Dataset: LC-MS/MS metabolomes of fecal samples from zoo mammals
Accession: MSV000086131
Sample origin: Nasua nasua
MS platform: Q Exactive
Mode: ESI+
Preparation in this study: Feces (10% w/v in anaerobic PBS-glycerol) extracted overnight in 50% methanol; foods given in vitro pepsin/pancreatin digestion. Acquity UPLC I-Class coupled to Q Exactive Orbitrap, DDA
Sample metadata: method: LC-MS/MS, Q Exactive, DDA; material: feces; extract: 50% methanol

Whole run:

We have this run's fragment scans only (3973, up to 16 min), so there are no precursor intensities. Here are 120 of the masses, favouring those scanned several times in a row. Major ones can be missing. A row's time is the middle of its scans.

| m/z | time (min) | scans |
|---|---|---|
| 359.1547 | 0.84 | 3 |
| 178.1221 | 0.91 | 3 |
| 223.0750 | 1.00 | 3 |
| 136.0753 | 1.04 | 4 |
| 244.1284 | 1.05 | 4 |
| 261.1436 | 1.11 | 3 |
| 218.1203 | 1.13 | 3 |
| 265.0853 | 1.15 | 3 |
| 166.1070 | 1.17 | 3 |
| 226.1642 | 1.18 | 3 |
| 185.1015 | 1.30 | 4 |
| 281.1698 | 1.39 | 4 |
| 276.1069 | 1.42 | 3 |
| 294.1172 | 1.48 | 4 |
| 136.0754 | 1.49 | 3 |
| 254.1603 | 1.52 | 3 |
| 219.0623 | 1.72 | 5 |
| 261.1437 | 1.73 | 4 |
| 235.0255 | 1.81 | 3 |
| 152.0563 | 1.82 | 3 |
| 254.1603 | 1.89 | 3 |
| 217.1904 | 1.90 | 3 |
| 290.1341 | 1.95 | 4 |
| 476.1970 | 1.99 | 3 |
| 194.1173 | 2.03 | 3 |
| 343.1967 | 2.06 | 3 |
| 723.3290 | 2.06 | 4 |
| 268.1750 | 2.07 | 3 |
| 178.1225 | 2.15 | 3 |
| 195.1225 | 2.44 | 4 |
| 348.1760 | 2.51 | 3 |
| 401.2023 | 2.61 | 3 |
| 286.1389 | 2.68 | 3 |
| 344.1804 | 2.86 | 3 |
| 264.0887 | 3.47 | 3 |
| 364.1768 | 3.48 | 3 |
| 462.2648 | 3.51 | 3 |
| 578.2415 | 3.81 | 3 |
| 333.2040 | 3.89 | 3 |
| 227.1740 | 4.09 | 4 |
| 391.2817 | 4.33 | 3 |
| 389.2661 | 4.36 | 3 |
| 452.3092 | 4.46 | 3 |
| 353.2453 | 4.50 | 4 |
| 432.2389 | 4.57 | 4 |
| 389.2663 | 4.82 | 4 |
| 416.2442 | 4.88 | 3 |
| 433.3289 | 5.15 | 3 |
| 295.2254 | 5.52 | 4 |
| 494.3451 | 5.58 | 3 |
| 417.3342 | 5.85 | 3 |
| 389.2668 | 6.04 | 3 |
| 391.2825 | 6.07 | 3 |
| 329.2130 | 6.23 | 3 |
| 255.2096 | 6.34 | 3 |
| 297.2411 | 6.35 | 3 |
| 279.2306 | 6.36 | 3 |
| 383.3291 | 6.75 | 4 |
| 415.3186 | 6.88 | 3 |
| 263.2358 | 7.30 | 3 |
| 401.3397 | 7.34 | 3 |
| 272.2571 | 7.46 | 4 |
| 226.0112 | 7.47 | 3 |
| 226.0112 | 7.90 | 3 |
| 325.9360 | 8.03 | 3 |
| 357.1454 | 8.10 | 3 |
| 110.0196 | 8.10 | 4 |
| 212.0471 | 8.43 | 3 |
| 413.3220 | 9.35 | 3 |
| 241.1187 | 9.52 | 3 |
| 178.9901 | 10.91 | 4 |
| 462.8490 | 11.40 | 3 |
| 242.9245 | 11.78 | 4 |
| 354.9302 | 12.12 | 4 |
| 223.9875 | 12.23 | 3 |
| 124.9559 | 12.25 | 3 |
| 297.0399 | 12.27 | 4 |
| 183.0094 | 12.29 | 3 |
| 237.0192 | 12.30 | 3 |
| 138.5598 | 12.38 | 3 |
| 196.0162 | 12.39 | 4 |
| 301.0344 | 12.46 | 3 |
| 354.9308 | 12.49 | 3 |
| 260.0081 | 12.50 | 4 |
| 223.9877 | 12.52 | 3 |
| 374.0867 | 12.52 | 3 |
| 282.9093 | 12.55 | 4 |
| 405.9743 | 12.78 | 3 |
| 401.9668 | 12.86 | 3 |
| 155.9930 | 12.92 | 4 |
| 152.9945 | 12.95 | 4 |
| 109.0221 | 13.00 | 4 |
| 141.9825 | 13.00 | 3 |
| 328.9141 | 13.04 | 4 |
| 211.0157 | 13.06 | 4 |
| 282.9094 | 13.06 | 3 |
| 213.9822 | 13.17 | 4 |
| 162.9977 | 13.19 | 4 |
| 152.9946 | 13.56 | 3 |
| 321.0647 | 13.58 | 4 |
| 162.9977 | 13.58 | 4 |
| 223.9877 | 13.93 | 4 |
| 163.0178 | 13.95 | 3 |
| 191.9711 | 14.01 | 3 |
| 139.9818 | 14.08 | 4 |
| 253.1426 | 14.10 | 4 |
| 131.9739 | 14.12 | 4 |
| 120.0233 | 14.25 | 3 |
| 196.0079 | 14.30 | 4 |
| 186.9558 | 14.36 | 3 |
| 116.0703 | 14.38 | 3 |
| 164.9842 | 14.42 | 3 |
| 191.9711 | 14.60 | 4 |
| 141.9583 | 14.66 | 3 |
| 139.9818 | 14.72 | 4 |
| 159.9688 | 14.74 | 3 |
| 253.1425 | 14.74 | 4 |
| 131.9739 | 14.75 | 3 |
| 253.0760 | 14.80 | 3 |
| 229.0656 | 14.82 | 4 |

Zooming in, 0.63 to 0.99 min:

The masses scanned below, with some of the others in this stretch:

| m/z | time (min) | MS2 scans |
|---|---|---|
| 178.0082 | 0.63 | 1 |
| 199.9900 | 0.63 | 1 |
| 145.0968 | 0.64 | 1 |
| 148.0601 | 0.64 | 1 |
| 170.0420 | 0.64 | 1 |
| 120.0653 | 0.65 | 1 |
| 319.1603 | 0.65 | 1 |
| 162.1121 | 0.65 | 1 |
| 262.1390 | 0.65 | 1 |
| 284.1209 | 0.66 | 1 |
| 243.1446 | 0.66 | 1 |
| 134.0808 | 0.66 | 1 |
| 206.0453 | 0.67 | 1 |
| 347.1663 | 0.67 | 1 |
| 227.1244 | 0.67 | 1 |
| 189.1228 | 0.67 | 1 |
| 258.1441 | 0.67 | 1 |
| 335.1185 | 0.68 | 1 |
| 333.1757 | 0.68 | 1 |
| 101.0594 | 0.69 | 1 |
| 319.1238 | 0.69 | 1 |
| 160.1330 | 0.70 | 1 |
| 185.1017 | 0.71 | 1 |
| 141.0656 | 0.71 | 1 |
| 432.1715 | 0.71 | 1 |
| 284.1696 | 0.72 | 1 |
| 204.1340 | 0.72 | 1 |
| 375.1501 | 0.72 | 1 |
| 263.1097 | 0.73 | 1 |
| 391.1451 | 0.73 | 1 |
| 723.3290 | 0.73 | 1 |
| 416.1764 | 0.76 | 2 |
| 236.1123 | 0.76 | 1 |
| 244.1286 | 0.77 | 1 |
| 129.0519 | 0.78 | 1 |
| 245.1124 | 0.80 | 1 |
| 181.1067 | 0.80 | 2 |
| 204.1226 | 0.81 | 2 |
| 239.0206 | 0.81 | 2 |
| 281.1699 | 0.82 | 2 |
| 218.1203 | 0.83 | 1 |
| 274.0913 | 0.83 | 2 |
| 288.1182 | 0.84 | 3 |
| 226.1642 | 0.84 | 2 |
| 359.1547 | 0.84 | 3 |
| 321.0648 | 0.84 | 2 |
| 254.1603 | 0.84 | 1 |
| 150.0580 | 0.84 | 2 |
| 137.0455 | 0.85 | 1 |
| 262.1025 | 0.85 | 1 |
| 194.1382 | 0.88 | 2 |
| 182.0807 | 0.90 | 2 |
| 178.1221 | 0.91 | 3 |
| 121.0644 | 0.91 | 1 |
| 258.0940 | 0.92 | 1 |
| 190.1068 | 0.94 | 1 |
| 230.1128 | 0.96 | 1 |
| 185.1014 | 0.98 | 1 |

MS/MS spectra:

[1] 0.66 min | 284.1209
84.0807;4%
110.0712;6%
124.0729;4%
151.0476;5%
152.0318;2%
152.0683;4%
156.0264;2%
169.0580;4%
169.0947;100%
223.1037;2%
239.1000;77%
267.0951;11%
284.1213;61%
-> [M+Na]+ of C10H19N3O5; a weak lead is NC(CCCCNC(=O)C(N)CC(=O)O)C(=O)O or something close to it. Estimated probability 0.50. Likely class: Carboxylic acids and derivatives.
Peak formulas, by exact mass: 110.0712 = C5H8N3+ | 151.0476 = C5H8N2NaO2+ | 152.0683 = C6H11NNaO2+ | 169.0580 = C5H10N2NaO3+ | 169.0947 = C6H14N2NaO2+ | 239.1000 = C9H16N2NaO4+ (CH3NO lost) | 267.0951 = C10H16N2NaO5+ (NH3 lost) | 284.1213 = C10H19N3NaO5+ precursor
Ranked candidates for C10H19N3O5 [M+Na]+: 0.31 NC(CCCCNC(=O)C(N)CC(=O)O)C(=O)O | 0.13 N6-beta-Aspartyllysine, NC(CCCCNC(=O)CC(N)C(=O)O)C(=O)O | 0.56 other

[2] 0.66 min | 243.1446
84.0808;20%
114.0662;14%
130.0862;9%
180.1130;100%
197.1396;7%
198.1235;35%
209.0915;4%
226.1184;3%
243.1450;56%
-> Ion C10H19N4O3+, likely [M+H]+ of C10H18N4O3; structure open. Estimated probability 0.98. Likely class: Carboxylic acids and derivatives.
Peak formulas, by exact mass: 84.0808 = C5H10N+ | 114.0662 = C4H8N3O+ | 130.0862 = C6H12NO2+ | 180.1130 = C9H14N3O+ (CH5NO2 lost) | 197.1396 = C9H17N4O+ (CH2O2 lost) | 198.1235 = C9H16N3O2+ (CH3NO lost) | 243.1450 = C10H19N4O3+ precursor
Ranked candidates for C10H18N4O3 [M+H]+: 0.11 CC1NC(=NCCCCC(N)C(=O)O)NC1=O (in silico) | 0.03 CC1N=C(N)N(CCCCC(N)C(=O)O)C1=O (in silico) | 0.86 other

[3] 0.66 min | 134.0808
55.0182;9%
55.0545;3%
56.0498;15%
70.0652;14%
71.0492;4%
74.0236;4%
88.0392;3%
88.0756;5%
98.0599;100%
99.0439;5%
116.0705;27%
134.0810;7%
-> Composition C5H12NO3+; not identified further. Estimated probability 1.00. Likely class: Carboxylic acids and derivatives.
Peak formulas, by exact mass: 55.0182 = C3H3O+ | 56.0498 = C3H6N+ (C2H6O3 lost) | 70.0652 = C4H8N+ (CH2O2 + H2O lost) | 74.0236 = C2H4NO2+ (C3H8O lost) | 88.0756 = C4H10NO+ (CH2O2 lost) | 98.0599 = C5H8NO+ (2 H2O lost) | 99.0439 = C5H7O2+ (H2O + NH3 lost) | 116.0705 = C5H10NO2+ (H2O lost) | 134.0810 = C5H12NO3+ precursor

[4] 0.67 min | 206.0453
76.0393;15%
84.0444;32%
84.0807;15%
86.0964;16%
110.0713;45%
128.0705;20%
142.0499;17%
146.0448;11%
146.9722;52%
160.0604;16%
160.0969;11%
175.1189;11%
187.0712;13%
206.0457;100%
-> Likely choline sulfate, C[N+](C)(C)CCOS(=O)(=O)[O-] (C5H13NO4S, [M+Na]+). Another ion of the same compound would help confirm this. Estimated probability 0.75.
Peak formulas, by exact mass: 76.0393 = C2H6NO2+ | 84.0444 = C4H6NO+ | 84.0807 = C5H10N+ | 86.0964 = C5H12N+ | 146.9722 = C2H4NaO4S+ (C3H9N lost) | 206.0457 = C5H13NNaO4S+ precursor

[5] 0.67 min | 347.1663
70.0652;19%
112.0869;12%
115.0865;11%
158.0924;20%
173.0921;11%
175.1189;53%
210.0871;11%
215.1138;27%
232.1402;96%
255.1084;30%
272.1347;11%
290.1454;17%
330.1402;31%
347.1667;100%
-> Ion C12H23N6O6+, likely [M+H]+ of C12H22N6O6; structure open. Estimated probability 0.96.
Peak formulas, by exact mass: 70.0652 = C4H8N+ | 112.0869 = C5H10N3+ | 115.0865 = C5H11N2O+ | 158.0924 = C6H12N3O2+ | 173.0921 = C7H13N2O3+ | 175.1189 = C6H15N4O2+ | 210.0871 = C9H12N3O3+ | 215.1138 = C8H15N4O3+ | 232.1402 = C8H18N5O3+ | 255.1084 = C10H15N4O4+ (C2H8N2O2 lost) | 272.1347 = C10H18N5O4+ (C2H5NO2 lost) | 290.1454 = C10H20N5O5+ (C2H3NO lost) | 330.1402 = C12H20N5O6+ (NH3 lost) | 347.1667 = C12H23N6O6+ precursor
Ranked candidates for C12H22N6O6 [M+H]+: 0.16 Asp-Gly-Arg, NC(N)=NCCCC(NC(=O)CNC(=O)C(N)CC(=O)O)C(=O)O | 0.84 other

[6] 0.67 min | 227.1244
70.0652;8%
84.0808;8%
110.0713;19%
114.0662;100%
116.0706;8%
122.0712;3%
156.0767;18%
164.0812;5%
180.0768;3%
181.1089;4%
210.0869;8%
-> Composition C8H15N6O2+; not identified further. Estimated probability 0.99.
Peak formulas, by exact mass: 70.0652 = C4H8N+ | 84.0808 = C5H10N+ | 110.0713 = C5H8N3+ | 114.0662 = C4H8N3O+ | 156.0767 = C6H10N3O2+ (C2H5N3 lost)

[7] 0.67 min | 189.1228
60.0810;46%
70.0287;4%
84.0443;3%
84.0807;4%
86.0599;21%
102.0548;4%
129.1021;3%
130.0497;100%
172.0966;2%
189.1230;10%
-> Composition C8H17N2O3+; not identified further. Estimated probability 1.00.
Peak formulas, by exact mass: 60.0810 = C3H10N+ | 84.0807 = C5H10N+ | 86.0599 = C4H8NO+ | 130.0497 = C5H8NO3+ (C3H9N lost) | 189.1230 = C8H17N2O3+ precursor
Ranked candidates for C8H16N2O3 [M+H]+: 0.23 DIBOA tetrahexose, C[N+](C)(C)C(CCC(N)=O)C(=O)[O-] | 0.04 (3-carboxy-2-formamidopropyl)-trimethylazanium, C[N+](C)(C)CC(CC(=O)[O-])NC=O | 0.73 other

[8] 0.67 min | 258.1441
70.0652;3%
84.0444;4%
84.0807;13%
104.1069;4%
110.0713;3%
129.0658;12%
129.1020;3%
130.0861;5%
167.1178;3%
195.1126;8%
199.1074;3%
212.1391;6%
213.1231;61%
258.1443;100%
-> Ion C11H20N3O4+, likely [M+H]+ of C11H19N3O4; structure open. Estimated probability 0.82. Likely class: Carboxylic acids and derivatives.
Peak formulas, by exact mass: 70.0652 = C4H8N+ | 84.0444 = C4H6NO+ | 84.0807 = C5H10N+ | 104.1069 = C5H14NO+ | 110.0713 = C5H8N3+ | 129.0658 = C5H9N2O2+ | 129.1020 = C6H13N2O+ | 130.0861 = C6H12NO2+ | 167.1178 = C9H15N2O+ (C2H5NO3 lost) | 195.1126 = C10H15N2O2+ (CH5NO2 lost) | 199.1074 = C9H15N2O3+ (C2H5NO lost) | 212.1391 = C10H18N3O2+ (CH2O2 lost) | 213.1231 = C10H17N2O3+ (CH3NO lost) | 258.1443 = C11H20N3O4+ precursor
Ranked candidates: 0.10 NC(CCCCNC(=O)C1CC(O)C=N1)C(=O)O as [M+H]+ (in silico) | 0.07 CC1=NC(C(=O)O)CN1CCCCC(N)C(=O)O as [M+H]+ | 0.06 NC(CCCCNC(=O)CCC(N)C(=O)O)C(=O)O as [M+H-H2O]+ | 0.04 NC(CCCCNC(=O)C1CCC(=O)N1)C(=O)O as [M+H]+ (in silico) | 0.73 other

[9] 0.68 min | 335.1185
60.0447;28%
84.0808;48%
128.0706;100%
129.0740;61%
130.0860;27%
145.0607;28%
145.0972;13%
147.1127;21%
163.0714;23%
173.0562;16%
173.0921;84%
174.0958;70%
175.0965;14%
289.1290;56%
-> Fragments with one fitting formula: 173.0921 C7H13N2O3+, 147.1127 C6H15N2O2+, 145.0972 C6H13N2O2+, 145.0607 C5H9N2O3+, 130.0860 C6H12NO2+, 128.0706 C6H10NO2+, 84.0808 C5H10N+, 60.0447 C2H6NO+. Commonly read as 84.0808 (lysine or pipecolate immonium), though other structures fit. No formula scored well. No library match.

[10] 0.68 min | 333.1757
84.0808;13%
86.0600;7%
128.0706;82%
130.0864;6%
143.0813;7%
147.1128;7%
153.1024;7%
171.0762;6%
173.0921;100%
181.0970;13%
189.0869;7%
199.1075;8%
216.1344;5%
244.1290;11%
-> Ion C13H25N4O6+, likely [M+H]+ of C13H24N4O6; structure open. Estimated probability 0.99.
Peak formulas, by exact mass: 84.0808 = C5H10N+ | 86.0600 = C4H8NO+ | 128.0706 = C6H10NO2+ | 130.0864 = C6H12NO2+ | 143.0813 = C6H11N2O2+ | 147.1128 = C6H15N2O2+ | 153.1024 = C8H13N2O+ | 171.0762 = C7H11N2O3+ | 173.0921 = C7H13N2O3+ | 181.0970 = C9H13N2O2+ | 189.0869 = C7H13N2O4+ | 199.1075 = C9H15N2O3+ | 216.1344 = C9H18N3O3+ | 244.1290 = C10H18N3O4+ (C3H7NO2 lost)
Ranked candidates for C13H24N4O6 [M+H]+: 0.17 CC(NC(=O)C(C)NC(=O)C(N)CCCC(N)C(=O)O)C(=O)O (in silico) | 0.83 other

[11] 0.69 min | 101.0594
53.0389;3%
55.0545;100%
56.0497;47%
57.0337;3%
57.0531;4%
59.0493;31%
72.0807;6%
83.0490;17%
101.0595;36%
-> Ion C5H9O2+, likely [M+H]+ of C5H8O2; structure open. Estimated probability 0.98.
Peak formulas, by exact mass: 55.0545 = C4H7+ (CH2O2 lost) | 59.0493 = C3H7O+ (C2H2O lost) | 83.0490 = C5H7O+ (H2O lost) | 101.0595 = C5H9O2+ precursor
Ranked candidates for C5H8O2 [M+H]+: 0.22 5-valerolactone, O=C1CCCCO1 | 0.05 Gamma-Valerolactone, CC1CCC(=O)O1 | 0.73 other

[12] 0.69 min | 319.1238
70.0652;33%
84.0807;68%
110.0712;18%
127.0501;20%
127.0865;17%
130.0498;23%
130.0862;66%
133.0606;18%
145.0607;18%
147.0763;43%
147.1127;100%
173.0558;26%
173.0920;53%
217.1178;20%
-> Ion C11H19N4O7+, likely [M+H]+ of C11H18N4O7; structure open. This scan alone may not settle the call. Estimated probability 0.86.
Peak formulas, by exact mass: 70.0652 = C4H8N+ | 84.0807 = C5H10N+ | 110.0712 = C5H8N3+ | 127.0501 = C5H7N2O2+ | 127.0865 = C6H11N2O+ | 130.0498 = C5H8NO3+ | 130.0862 = C6H12NO2+ | 133.0606 = C4H9N2O3+ | 145.0607 = C5H9N2O3+ | 147.0763 = C5H11N2O3+ | 147.1127 = C6H15N2O2+ | 173.0558 = C6H9N2O4+ | 173.0920 = C7H13N2O3+ | 217.1178 = C9H17N2O4+

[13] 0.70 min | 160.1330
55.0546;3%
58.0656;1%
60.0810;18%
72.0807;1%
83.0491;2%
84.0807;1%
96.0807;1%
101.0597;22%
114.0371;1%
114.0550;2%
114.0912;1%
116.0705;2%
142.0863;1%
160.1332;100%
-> Composition C8H18NO2+; not identified further. Estimated probability 1.00. Likely class: Carboxylic acids and derivatives.
Peak formulas, by exact mass: 55.0546 = C4H7+ | 58.0656 = C3H8N+ | 60.0810 = C3H10N+ | 83.0491 = C5H7O+ | 84.0807 = C5H10N+ (C3H8O2 lost) | 96.0807 = C6H10N+ | 101.0597 = C5H9O2+ (C3H9N lost) | 114.0912 = C6H12NO+ (C2H6O lost) | 116.0705 = C5H10NO2+ (C3H8 lost) | 160.1332 = C8H18NO2+ precursor

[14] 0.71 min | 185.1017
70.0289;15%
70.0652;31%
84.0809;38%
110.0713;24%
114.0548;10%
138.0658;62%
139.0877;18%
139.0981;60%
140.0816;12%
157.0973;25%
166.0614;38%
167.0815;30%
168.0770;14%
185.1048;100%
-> Neutral losses: NH3 to 168.0770, CH3NO to 140.0816, CH2O2 to 139.0981, C2H5NO2 to 110.0713. Formula candidates: C7H13N4O2+, score 0.84. The first would be C7H12N4O2 as [M+H]+. Under C7H13N4O2+: peaks explained: 168.0770 C7H10N3O2+, 140.0816 C6H10N3O+, 139.0981 C6H11N4+, 138.0658 C6H8N3O+, 114.0548 C5H8NO2+, 110.0713 C5H8N3+, 84.0809 C5H10N+, 70.0652 C4H8N+, 70.0289 C3H4NO+. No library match.

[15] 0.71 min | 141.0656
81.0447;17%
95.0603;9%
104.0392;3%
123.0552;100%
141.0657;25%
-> Tentatively imidazole propionate, O=C(O)CCc1c[nH]cn1 (C6H8N2O2, [M+H]+). Estimated probability 0.53. Likely class: Azoles.
Peak formulas, by exact mass: 81.0447 = C4H5N2+ (C2H4O2 lost) | 95.0603 = C5H7N2+ (CH2O2 lost) | 123.0552 = C6H7N2O+ (H2O lost) | 141.0657 = C6H9N2O2+ precursor
Ranked candidates for C6H8N2O2 [M+H]+: 0.53 imidazole propionate, O=C(O)CCc1c[nH]cn1 | 0.05 2-(1,2-dihydropyrazin-2-yl)acetic acid, O=C(O)CC1C=NC=CN1 | 0.42 other

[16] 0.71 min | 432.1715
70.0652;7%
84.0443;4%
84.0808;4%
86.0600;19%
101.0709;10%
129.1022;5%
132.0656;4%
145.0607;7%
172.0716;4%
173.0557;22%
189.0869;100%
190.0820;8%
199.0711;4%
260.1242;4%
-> Ion C16H26N5O9+, likely [M+H]+ of C16H25N5O9; structure open. Estimated probability 0.93.
Peak formulas, by exact mass: 70.0652 = C4H8N+ | 86.0600 = C4H8NO+ | 101.0709 = C4H9N2O+ | 129.1022 = C6H13N2O+ | 145.0607 = C5H9N2O3+ | 172.0716 = C6H10N3O3+ | 173.0557 = C6H9N2O4+ | 189.0869 = C7H13N2O4+ | 190.0820 = C6H12N3O4+ | 199.0711 = C8H11N2O4+

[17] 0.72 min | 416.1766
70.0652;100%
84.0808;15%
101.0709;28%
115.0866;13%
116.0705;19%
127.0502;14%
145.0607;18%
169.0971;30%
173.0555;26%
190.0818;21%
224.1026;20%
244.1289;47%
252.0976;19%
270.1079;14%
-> Ion C16H26N5O8+, likely [M+H]+ of C16H25N5O8; structure open. Estimated probability 0.97.
Peak formulas, by exact mass: 70.0652 = C4H8N+ | 84.0808 = C5H10N+ | 101.0709 = C4H9N2O+ | 115.0866 = C5H11N2O+ | 116.0705 = C5H10NO2+ | 127.0502 = C5H7N2O2+ | 145.0607 = C5H9N2O3+ | 169.0971 = C8H13N2O2+ | 173.0555 = C6H9N2O4+ | 190.0818 = C6H12N3O4+ | 224.1026 = C10H14N3O3+ | 244.1289 = C10H18N3O4+ | 252.0976 = C11H14N3O4+ | 270.1079 = C11H16N3O5+
Ranked candidates for C16H25N5O8 [M+H]+: 0.17 CC(NC(=O)C1CCCN1C(=O)CNC(=O)C(N)CC(=O)O)C(=O)NCC(=O)O (in silico) | 0.83 other

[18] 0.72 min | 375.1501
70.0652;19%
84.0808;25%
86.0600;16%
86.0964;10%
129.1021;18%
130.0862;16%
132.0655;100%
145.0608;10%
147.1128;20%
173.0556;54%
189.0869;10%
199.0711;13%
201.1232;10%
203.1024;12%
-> Ion C14H23N4O8+, likely [M+H]+ of C14H22N4O8; structure open. Estimated probability 0.97.
Peak formulas, by exact mass: 70.0652 = C4H8N+ | 84.0808 = C5H10N+ | 86.0600 = C4H8NO+ | 86.0964 = C5H12N+ | 129.1021 = C6H13N2O+ | 130.0862 = C6H12NO2+ | 132.0655 = C5H10NO3+ | 145.0608 = C5H9N2O3+ | 147.1128 = C6H15N2O2+ | 173.0556 = C6H9N2O4+ | 189.0869 = C7H13N2O4+ | 199.0711 = C8H11N2O4+ | 201.1232 = C9H17N2O3+ | 203.1024 = C8H15N2O4+

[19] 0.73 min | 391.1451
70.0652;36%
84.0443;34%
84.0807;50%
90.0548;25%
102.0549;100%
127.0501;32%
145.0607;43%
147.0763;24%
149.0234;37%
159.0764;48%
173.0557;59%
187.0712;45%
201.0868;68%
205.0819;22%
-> Ion C14H23N4O9+, likely [M+H]+ of C14H22N4O9; structure open. Estimated probability 0.84.
Peak formulas, by exact mass: 70.0652 = C4H8N+ | 84.0443 = C4H6NO+ | 84.0807 = C5H10N+ | 90.0548 = C3H8NO2+ | 102.0549 = C4H8NO2+ | 127.0501 = C5H7N2O2+ | 145.0607 = C5H9N2O3+ | 147.0763 = C5H11N2O3+ | 149.0234 = C8H5O3+ | 159.0764 = C6H11N2O3+ | 173.0557 = C6H9N2O4+ | 187.0712 = C7H11N2O4+ | 201.0868 = C8H13N2O4+ | 205.0819 = C7H13N2O5+
Ranked candidates for C14H22N4O9 [M+H]+: 0.28 CC(NC(=O)C(CCC(=O)O)NC(=O)CNC(=O)C(N)CC(=O)O)C(=O)O | 0.05 CC(NC(=O)C(CCC(=O)O)NC(=O)C(CC(=O)O)NC(=O)CN)C(=O)O (in silico) | 0.67 other

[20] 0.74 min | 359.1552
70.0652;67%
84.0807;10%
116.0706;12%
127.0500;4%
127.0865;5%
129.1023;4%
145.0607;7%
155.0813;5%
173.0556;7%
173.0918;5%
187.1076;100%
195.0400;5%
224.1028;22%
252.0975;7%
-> Ion C14H23N4O7+, likely [M+H]+ of C14H22N4O7; structure open. Estimated probability 0.98. Likely class: Polypeptides.
Peak formulas, by exact mass: 70.0652 = C4H8N+ | 84.0807 = C5H10N+ | 116.0706 = C5H10NO2+ | 127.0500 = C5H7N2O2+ | 127.0865 = C6H11N2O+ | 129.1023 = C6H13N2O+ | 145.0607 = C5H9N2O3+ | 155.0813 = C7H11N2O2+ | 173.0556 = C6H9N2O4+ | 173.0918 = C7H13N2O3+ | 187.1076 = C8H15N2O3+ | 195.0400 = C8H7N2O4+ | 224.1028 = C10H14N3O3+ | 252.0975 = C11H14N3O4+
Ranked candidates for C14H22N4O7 [M+H]+: 0.20 CC(NC(=O)C1CCCN1C(=O)CNC(=O)C(N)CC(=O)O)C(=O)O (in silico) | 0.80 other

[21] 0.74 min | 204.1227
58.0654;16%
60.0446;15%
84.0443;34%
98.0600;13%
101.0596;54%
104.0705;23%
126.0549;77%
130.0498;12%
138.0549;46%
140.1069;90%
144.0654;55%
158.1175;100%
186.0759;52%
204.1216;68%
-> Composition C9H18NO4+; not identified further. Estimated probability 1.00. Likely class: Carboxylic acids and derivatives.
Peak formulas, by exact mass: 58.0654 = C3H8N+ | 60.0446 = C2H6NO+ | 84.0443 = C4H6NO+ | 98.0600 = C5H8NO+ | 101.0596 = C5H9O2+ | 104.0705 = C4H10NO2+ | 126.0549 = C6H8NO2+ | 130.0498 = C5H8NO3+ (C4H10O lost) | 138.0549 = C7H8NO2+ | 140.1069 = C8H14NO+ (CH2O2 + H2O lost) | 144.0654 = C6H10NO3+ (C3H8O lost) | 158.1175 = C8H16NO2+ (CH2O2 lost) | 204.1216 = C9H18NO4+ precursor

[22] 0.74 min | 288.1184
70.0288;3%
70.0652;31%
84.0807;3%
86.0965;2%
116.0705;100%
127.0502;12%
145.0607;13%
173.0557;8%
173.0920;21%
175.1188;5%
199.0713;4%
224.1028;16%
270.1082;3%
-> Ion C11H18N3O6+, likely [M+H]+ of C11H17N3O6; structure open. Estimated probability 0.99.
Peak formulas, by exact mass: 70.0652 = C4H8N+ | 116.0705 = C5H10NO2+ | 127.0502 = C5H7N2O2+ | 145.0607 = C5H9N2O3+ | 173.0557 = C6H9N2O4+ | 173.0920 = C7H13N2O3+ | 199.0713 = C8H11N2O4+ (C3H7NO2 lost) | 224.1028 = C10H14N3O3+ (CH2O2 + H2O lost)
Ranked candidates for C11H17N3O6 [M+H]+: 0.27 Asp-Gly-Pro, NC(CC(=O)O)C(=O)NCC(=O)N1CCCC1C(=O)O | 0.09 NC(CC(=O)NCC(=O)N1CCCC1C(=O)O)C(=O)O (in silico) | 0.64 other

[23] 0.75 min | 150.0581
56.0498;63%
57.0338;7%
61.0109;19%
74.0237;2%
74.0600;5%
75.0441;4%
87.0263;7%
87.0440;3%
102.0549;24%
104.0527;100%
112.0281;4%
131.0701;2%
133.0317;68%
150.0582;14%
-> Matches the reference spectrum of Methionine. Formula C5H11NO2S, ion [M+H]+, structure CSCCC(N)C(=O)O.
Peak formulas, by exact mass: 56.0498 = C3H6N+ (C2H6O2S lost) | 61.0109 = C2H5S+ (C3H7NO2 lost) | 74.0237 = C2H4NO2+ (C3H8S lost) | 74.0600 = C3H8NO+ (C2H4OS lost) | 87.0263 = C4H7S+ (CH5NO2 lost) | 102.0549 = C4H8NO2+ (CH4S lost) | 104.0527 = C4H10NS+ (CH2O2 lost) | 133.0317 = C5H9O2S+ (NH3 lost) | 150.0582 = C5H12NO2S+ precursor

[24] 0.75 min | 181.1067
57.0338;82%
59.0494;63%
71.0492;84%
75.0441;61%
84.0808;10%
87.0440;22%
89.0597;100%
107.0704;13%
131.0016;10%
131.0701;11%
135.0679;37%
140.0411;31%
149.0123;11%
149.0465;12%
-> Fragments with one fitting formula: 107.0704 C4H11O3+, 89.0597 C4H9O2+, 84.0808 C5H10N+, 75.0441 C3H7O2+, 59.0494 C3H7O+. Commonly read as 89.0597 (polyethylene glycol unit), though other structures fit. No formula scored well. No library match.

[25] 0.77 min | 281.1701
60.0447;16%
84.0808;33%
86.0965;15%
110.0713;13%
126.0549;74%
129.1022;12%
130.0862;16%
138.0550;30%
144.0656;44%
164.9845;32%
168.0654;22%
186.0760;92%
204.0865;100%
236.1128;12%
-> Ion C11H25N2O6+, likely [M+NH4]+ of C11H21NO6; structure open. Estimated probability 0.95.
Peak formulas, by exact mass: 60.0447 = C2H6NO+ | 84.0808 = C5H10N+ | 86.0965 = C5H12N+ | 126.0549 = C6H8NO2+ | 129.1022 = C6H13N2O+ | 130.0862 = C6H12NO2+ | 138.0550 = C7H8NO2+ | 144.0656 = C6H10NO3+ | 168.0654 = C8H10NO3+ | 186.0760 = C8H12NO4+ | 204.0865 = C8H14NO5+ | 236.1128 = C9H18NO6+ (C2H7N lost)
Ranked candidates for C11H21NO6 [M+NH4]+: 0.45 CC(=O)NC1C(OC(C)C)OC(CO)C(O)C1O | 0.27 CCCOC1OC(CO)C(O)C(O)C1NC(C)=O | 0.28 other

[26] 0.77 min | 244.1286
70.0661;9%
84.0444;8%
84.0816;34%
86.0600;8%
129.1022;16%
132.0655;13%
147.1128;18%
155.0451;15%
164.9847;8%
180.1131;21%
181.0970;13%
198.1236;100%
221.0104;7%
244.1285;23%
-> Tentative composition C10H18N3O4+. Estimated probability 0.54.
Peak formulas, by exact mass: 70.0661 = C4H8N+ | 84.0444 = C4H6NO+ | 84.0816 = C5H10N+ | 86.0600 = C4H8NO+ | 129.1022 = C6H13N2O+ | 132.0655 = C5H10NO3+ | 147.1128 = C6H15N2O2+ (C4H3NO2 lost) | 155.0451 = C6H7N2O3+ (C4H11NO lost) | 180.1131 = C9H14N3O+ (CH2O2 + H2O lost) | 181.0970 = C9H13N2O2+ (CH5NO2 lost) | 198.1236 = C9H16N3O2+ (CH2O2 lost) | 244.1285 = C10H18N3O4+ precursor

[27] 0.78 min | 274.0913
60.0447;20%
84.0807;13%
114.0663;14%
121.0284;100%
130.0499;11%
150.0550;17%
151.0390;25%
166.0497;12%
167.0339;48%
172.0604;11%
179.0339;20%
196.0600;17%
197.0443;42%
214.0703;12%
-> Ion C11H16NO7+, likely [M+H-2H2O]+ of C11H19NO9; structure open. Estimated probability 0.89.
Peak formulas, by exact mass: 60.0447 = C2H6NO+ | 84.0807 = C5H10N+ | 121.0284 = C7H5O2+ | 130.0499 = C5H8NO3+ | 150.0550 = C8H8NO2+ | 151.0390 = C8H7O3+ | 166.0497 = C8H8NO3+ | 167.0339 = C8H7O4+ | 172.0604 = C7H10NO4+ | 179.0339 = C9H7O4+ | 196.0600 = C9H10NO4+ (C2H6O3 lost) | 197.0443 = C9H9O5+ (C2H7NO2 lost) | 214.0703 = C9H12NO5+ (C2H4O2 lost)

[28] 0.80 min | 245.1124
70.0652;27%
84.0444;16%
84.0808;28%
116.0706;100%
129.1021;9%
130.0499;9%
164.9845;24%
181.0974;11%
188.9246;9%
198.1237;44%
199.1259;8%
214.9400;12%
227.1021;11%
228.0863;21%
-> Ion C10H17N2O5+, likely [M+H]+ of C10H16N2O5; structure open. Estimated probability 0.79.
Peak formulas, by exact mass: 70.0652 = C4H8N+ | 84.0444 = C4H6NO+ | 84.0808 = C5H10N+ | 116.0706 = C5H10NO2+ | 129.1021 = C6H13N2O+ | 130.0499 = C5H8NO3+ | 181.0974 = C9H13N2O2+ (CH2O2 + H2O lost) | 227.1021 = C10H15N2O4+ (H2O lost) | 228.0863 = C10H14NO5+ (NH3 lost)
Ranked candidates for C10H16N2O5 [M+H]+: 0.20 Glu-Pro, NC(CCC(=O)O)C(=O)N1CCCC1C(=O)O | 0.03 gamma-Glutamylproline, NC(CCC(=O)N1CCCC1C(=O)O)C(=O)O | 0.77 other

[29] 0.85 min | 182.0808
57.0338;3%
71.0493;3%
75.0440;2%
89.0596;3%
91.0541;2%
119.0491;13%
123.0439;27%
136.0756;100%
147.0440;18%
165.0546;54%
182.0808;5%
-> Neutral formula C9H11NO3 ([M+H]+); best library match Tyrosine, SMILES c1(CC(N)C(=O)O)ccc(O)cc1. Class: Carboxylic acids and derivatives.
Peak formulas, by exact mass: 91.0541 = C7H7+ (C2H5NO3 lost) | 119.0491 = C8H7O+ (CH5NO2 lost) | 123.0439 = C7H7O2+ (C2H5NO lost) | 136.0756 = C8H10NO+ (CH2O2 lost) | 147.0440 = C9H7O2+ (H2O + NH3 lost) | 165.0546 = C9H9O3+ (NH3 lost) | 182.0808 = C9H12NO3+ precursor

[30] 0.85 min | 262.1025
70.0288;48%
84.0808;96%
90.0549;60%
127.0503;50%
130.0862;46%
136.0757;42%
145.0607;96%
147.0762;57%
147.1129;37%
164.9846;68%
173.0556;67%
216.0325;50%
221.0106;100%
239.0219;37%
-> Ion C9H16N3O6+, likely [M+H]+ of C9H15N3O6; structure open. This scan alone may not settle the call. Estimated probability 0.77.
Peak formulas, by exact mass: 70.0288 = C3H4NO+ | 84.0808 = C5H10N+ | 90.0549 = C3H8NO2+ | 127.0503 = C5H7N2O2+ | 130.0862 = C6H12NO2+ | 136.0757 = C8H10NO+ | 145.0607 = C5H9N2O3+ | 147.0762 = C5H11N2O3+ | 147.1129 = C6H15N2O2+ | 173.0556 = C6H9N2O4+ (C3H7NO2 lost)

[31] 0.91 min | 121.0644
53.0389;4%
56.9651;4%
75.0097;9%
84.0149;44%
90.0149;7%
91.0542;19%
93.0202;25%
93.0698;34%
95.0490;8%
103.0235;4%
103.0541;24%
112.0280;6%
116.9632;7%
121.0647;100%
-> Composition C8H9O+; not identified further.

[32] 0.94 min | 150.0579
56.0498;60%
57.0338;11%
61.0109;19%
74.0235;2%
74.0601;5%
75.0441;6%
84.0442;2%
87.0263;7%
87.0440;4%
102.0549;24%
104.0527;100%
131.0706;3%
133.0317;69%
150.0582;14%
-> Putatively Methionine (C5H11NO2S, [M+H]+): OC(=O)C(N)CCSC.
Peak formulas, by exact mass: 56.0498 = C3H6N+ (C2H6O2S lost) | 61.0109 = C2H5S+ (C3H7NO2 lost) | 74.0235 = C2H4NO2+ (C3H8S lost) | 74.0601 = C3H8NO+ (C2H4OS lost) | 84.0442 = C4H6NO+ | 87.0263 = C4H7S+ (CH5NO2 lost) | 102.0549 = C4H8NO2+ (CH4S lost) | 104.0527 = C4H10NS+ (CH2O2 lost) | 133.0317 = C5H9O2S+ (NH3 lost) | 150.0582 = C5H12NO2S+ precursor

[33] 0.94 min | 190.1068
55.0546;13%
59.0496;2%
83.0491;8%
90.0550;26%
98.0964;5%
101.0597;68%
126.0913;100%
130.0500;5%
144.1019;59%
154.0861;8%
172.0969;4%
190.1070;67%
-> Composition C8H16NO4+; not identified further. Estimated probability 1.00. Likely class: Carboxylic acids and derivatives.
Peak formulas, by exact mass: 55.0546 = C4H7+ | 83.0491 = C5H7O+ | 90.0550 = C3H8NO2+ | 98.0964 = C6H12N+ (C2H4O4 lost) | 101.0597 = C5H9O2+ (C3H7NO2 lost) | 126.0913 = C7H12NO+ (CH2O2 + H2O lost) | 130.0500 = C5H8NO3+ (C3H8O lost) | 144.1019 = C7H14NO2+ (CH2O2 lost) | 154.0861 = C8H12NO2+ (2 H2O lost) | 190.1070 = C8H16NO4+ precursor

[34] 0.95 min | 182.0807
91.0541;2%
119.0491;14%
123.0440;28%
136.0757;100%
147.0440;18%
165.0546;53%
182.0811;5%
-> Tyrosine, C9H11NO3, [M+H]+, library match (level 2). SMILES NC(Cc1ccc(O)cc1)C(=O)O.
Peak formulas, by exact mass: 91.0541 = C7H7+ (C2H5NO3 lost) | 119.0491 = C8H7O+ (CH5NO2 lost) | 123.0440 = C7H7O2+ (C2H5NO lost) | 136.0757 = C8H10NO+ (CH2O2 lost) | 147.0440 = C9H7O2+ (H2O + NH3 lost) | 165.0546 = C9H9O3+ (NH3 lost) | 182.0811 = C9H12NO3+ precursor

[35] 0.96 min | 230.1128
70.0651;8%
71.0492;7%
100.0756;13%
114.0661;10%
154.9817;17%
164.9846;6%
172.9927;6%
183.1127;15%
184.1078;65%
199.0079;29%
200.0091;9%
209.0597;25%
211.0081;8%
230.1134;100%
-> Ion C9H16N3O4+, likely [M+H]+ of C9H15N3O4; structure open.

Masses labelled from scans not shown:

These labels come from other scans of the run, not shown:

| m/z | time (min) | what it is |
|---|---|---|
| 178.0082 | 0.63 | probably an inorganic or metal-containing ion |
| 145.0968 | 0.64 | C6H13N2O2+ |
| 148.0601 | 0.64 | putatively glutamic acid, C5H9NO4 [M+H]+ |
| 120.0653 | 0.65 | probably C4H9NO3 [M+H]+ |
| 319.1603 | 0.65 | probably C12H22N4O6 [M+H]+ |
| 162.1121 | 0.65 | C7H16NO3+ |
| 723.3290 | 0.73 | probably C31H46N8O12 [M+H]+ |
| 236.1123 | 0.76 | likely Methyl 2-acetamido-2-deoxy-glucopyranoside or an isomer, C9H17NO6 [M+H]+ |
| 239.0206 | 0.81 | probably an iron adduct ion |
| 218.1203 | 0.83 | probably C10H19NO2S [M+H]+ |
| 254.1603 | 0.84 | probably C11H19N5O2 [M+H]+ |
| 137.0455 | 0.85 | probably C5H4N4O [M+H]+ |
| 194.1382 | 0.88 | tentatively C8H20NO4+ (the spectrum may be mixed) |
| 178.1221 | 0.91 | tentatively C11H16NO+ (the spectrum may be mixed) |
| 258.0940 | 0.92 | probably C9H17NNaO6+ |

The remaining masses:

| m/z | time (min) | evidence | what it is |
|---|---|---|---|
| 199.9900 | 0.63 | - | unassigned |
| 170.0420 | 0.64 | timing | probably [M+Na]+ of the molecule that gives 148.0601 (putatively glutamic acid) |
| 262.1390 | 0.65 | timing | probably [M+H]+ of the molecule that gives 284.1209 (tentatively NC(CCCCNC(=O)C(N)CC(=O)O)C(=O)O or an isomer) |
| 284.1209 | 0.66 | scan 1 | tentatively NC(CCCCNC(=O)C(N)CC(=O)O)C(=O)O or an isomer, C10H19N3O5 [M+Na]+ |
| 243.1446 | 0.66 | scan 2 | probably C10H18N4O3 [M+H]+ |
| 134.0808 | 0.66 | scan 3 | C5H12NO3+ |
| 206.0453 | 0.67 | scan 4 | likely choline sulfate, C5H13NO4S [M+Na]+ |
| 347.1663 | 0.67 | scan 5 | probably C12H22N6O6 [M+H]+ |
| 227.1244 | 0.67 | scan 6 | C8H15N6O2+ |
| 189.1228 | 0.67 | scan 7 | C8H17N2O3+ |
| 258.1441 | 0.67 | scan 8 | probably C11H19N3O4 [M+H]+ |
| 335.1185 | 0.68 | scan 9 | unassigned |
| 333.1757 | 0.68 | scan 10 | probably C13H24N4O6 [M+H]+ |
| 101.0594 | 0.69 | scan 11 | probably C5H8O2 [M+H]+ |
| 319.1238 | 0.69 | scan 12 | probably C11H18N4O7 [M+H]+ |
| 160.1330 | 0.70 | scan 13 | C8H18NO2+ |
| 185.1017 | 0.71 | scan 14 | unassigned |
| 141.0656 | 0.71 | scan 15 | tentatively imidazole propionate, C6H8N2O2 [M+H]+ |
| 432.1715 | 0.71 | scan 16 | probably C16H25N5O9 [M+H]+ |
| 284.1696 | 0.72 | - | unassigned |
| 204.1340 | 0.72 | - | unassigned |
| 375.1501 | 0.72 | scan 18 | probably C14H22N4O8 [M+H]+ |
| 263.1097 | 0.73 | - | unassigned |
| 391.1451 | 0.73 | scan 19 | probably C14H22N4O9 [M+H]+ |
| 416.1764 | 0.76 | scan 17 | probably C16H25N5O8 [M+H]+ |
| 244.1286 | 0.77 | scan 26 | tentatively C10H18N3O4+ |
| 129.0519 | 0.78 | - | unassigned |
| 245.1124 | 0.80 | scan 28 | probably C10H16N2O5 [M+H]+ |
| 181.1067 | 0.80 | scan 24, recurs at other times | unassigned (perhaps background, or a peak's tail) |
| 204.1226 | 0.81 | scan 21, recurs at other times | C9H18NO4+ (perhaps background, or a peak's tail) |
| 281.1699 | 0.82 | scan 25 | probably C11H21NO6 [M+NH4]+ |
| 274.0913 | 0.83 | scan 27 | probably C11H19NO9 [M+H-2H2O]+ |
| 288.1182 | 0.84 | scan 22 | probably C11H17N3O6 [M+H]+ |
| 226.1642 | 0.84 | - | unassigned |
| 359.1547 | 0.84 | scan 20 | probably C14H22N4O7 [M+H]+ |
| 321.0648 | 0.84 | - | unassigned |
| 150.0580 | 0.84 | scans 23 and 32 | putatively Methionine, C5H11NO2S [M+H]+ |
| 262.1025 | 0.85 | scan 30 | probably C9H15N3O6 [M+H]+ |
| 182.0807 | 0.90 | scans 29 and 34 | putatively Tyrosine, C9H11NO3 [M+H]+ |
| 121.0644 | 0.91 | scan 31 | probably C8H9O+ |
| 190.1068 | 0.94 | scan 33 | C8H16NO4+ |
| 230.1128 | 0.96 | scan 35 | probably C9H15N3O4 [M+H]+ |
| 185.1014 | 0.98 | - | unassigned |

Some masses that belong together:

- At 0.64 min, 2 masses probably come from one molecule, putatively glutamic acid (C5H9NO4): 148.0601 [M+H]+ and 170.0420 [M+Na]+.
- At 0.66 min, 2 masses probably come from one molecule, tentatively NC(CCCCNC(=O)C(N)CC(=O)O)C(=O)O or an isomer (C10H19N3O5): 284.1209 [M+Na]+ and 262.1390 [M+H]+.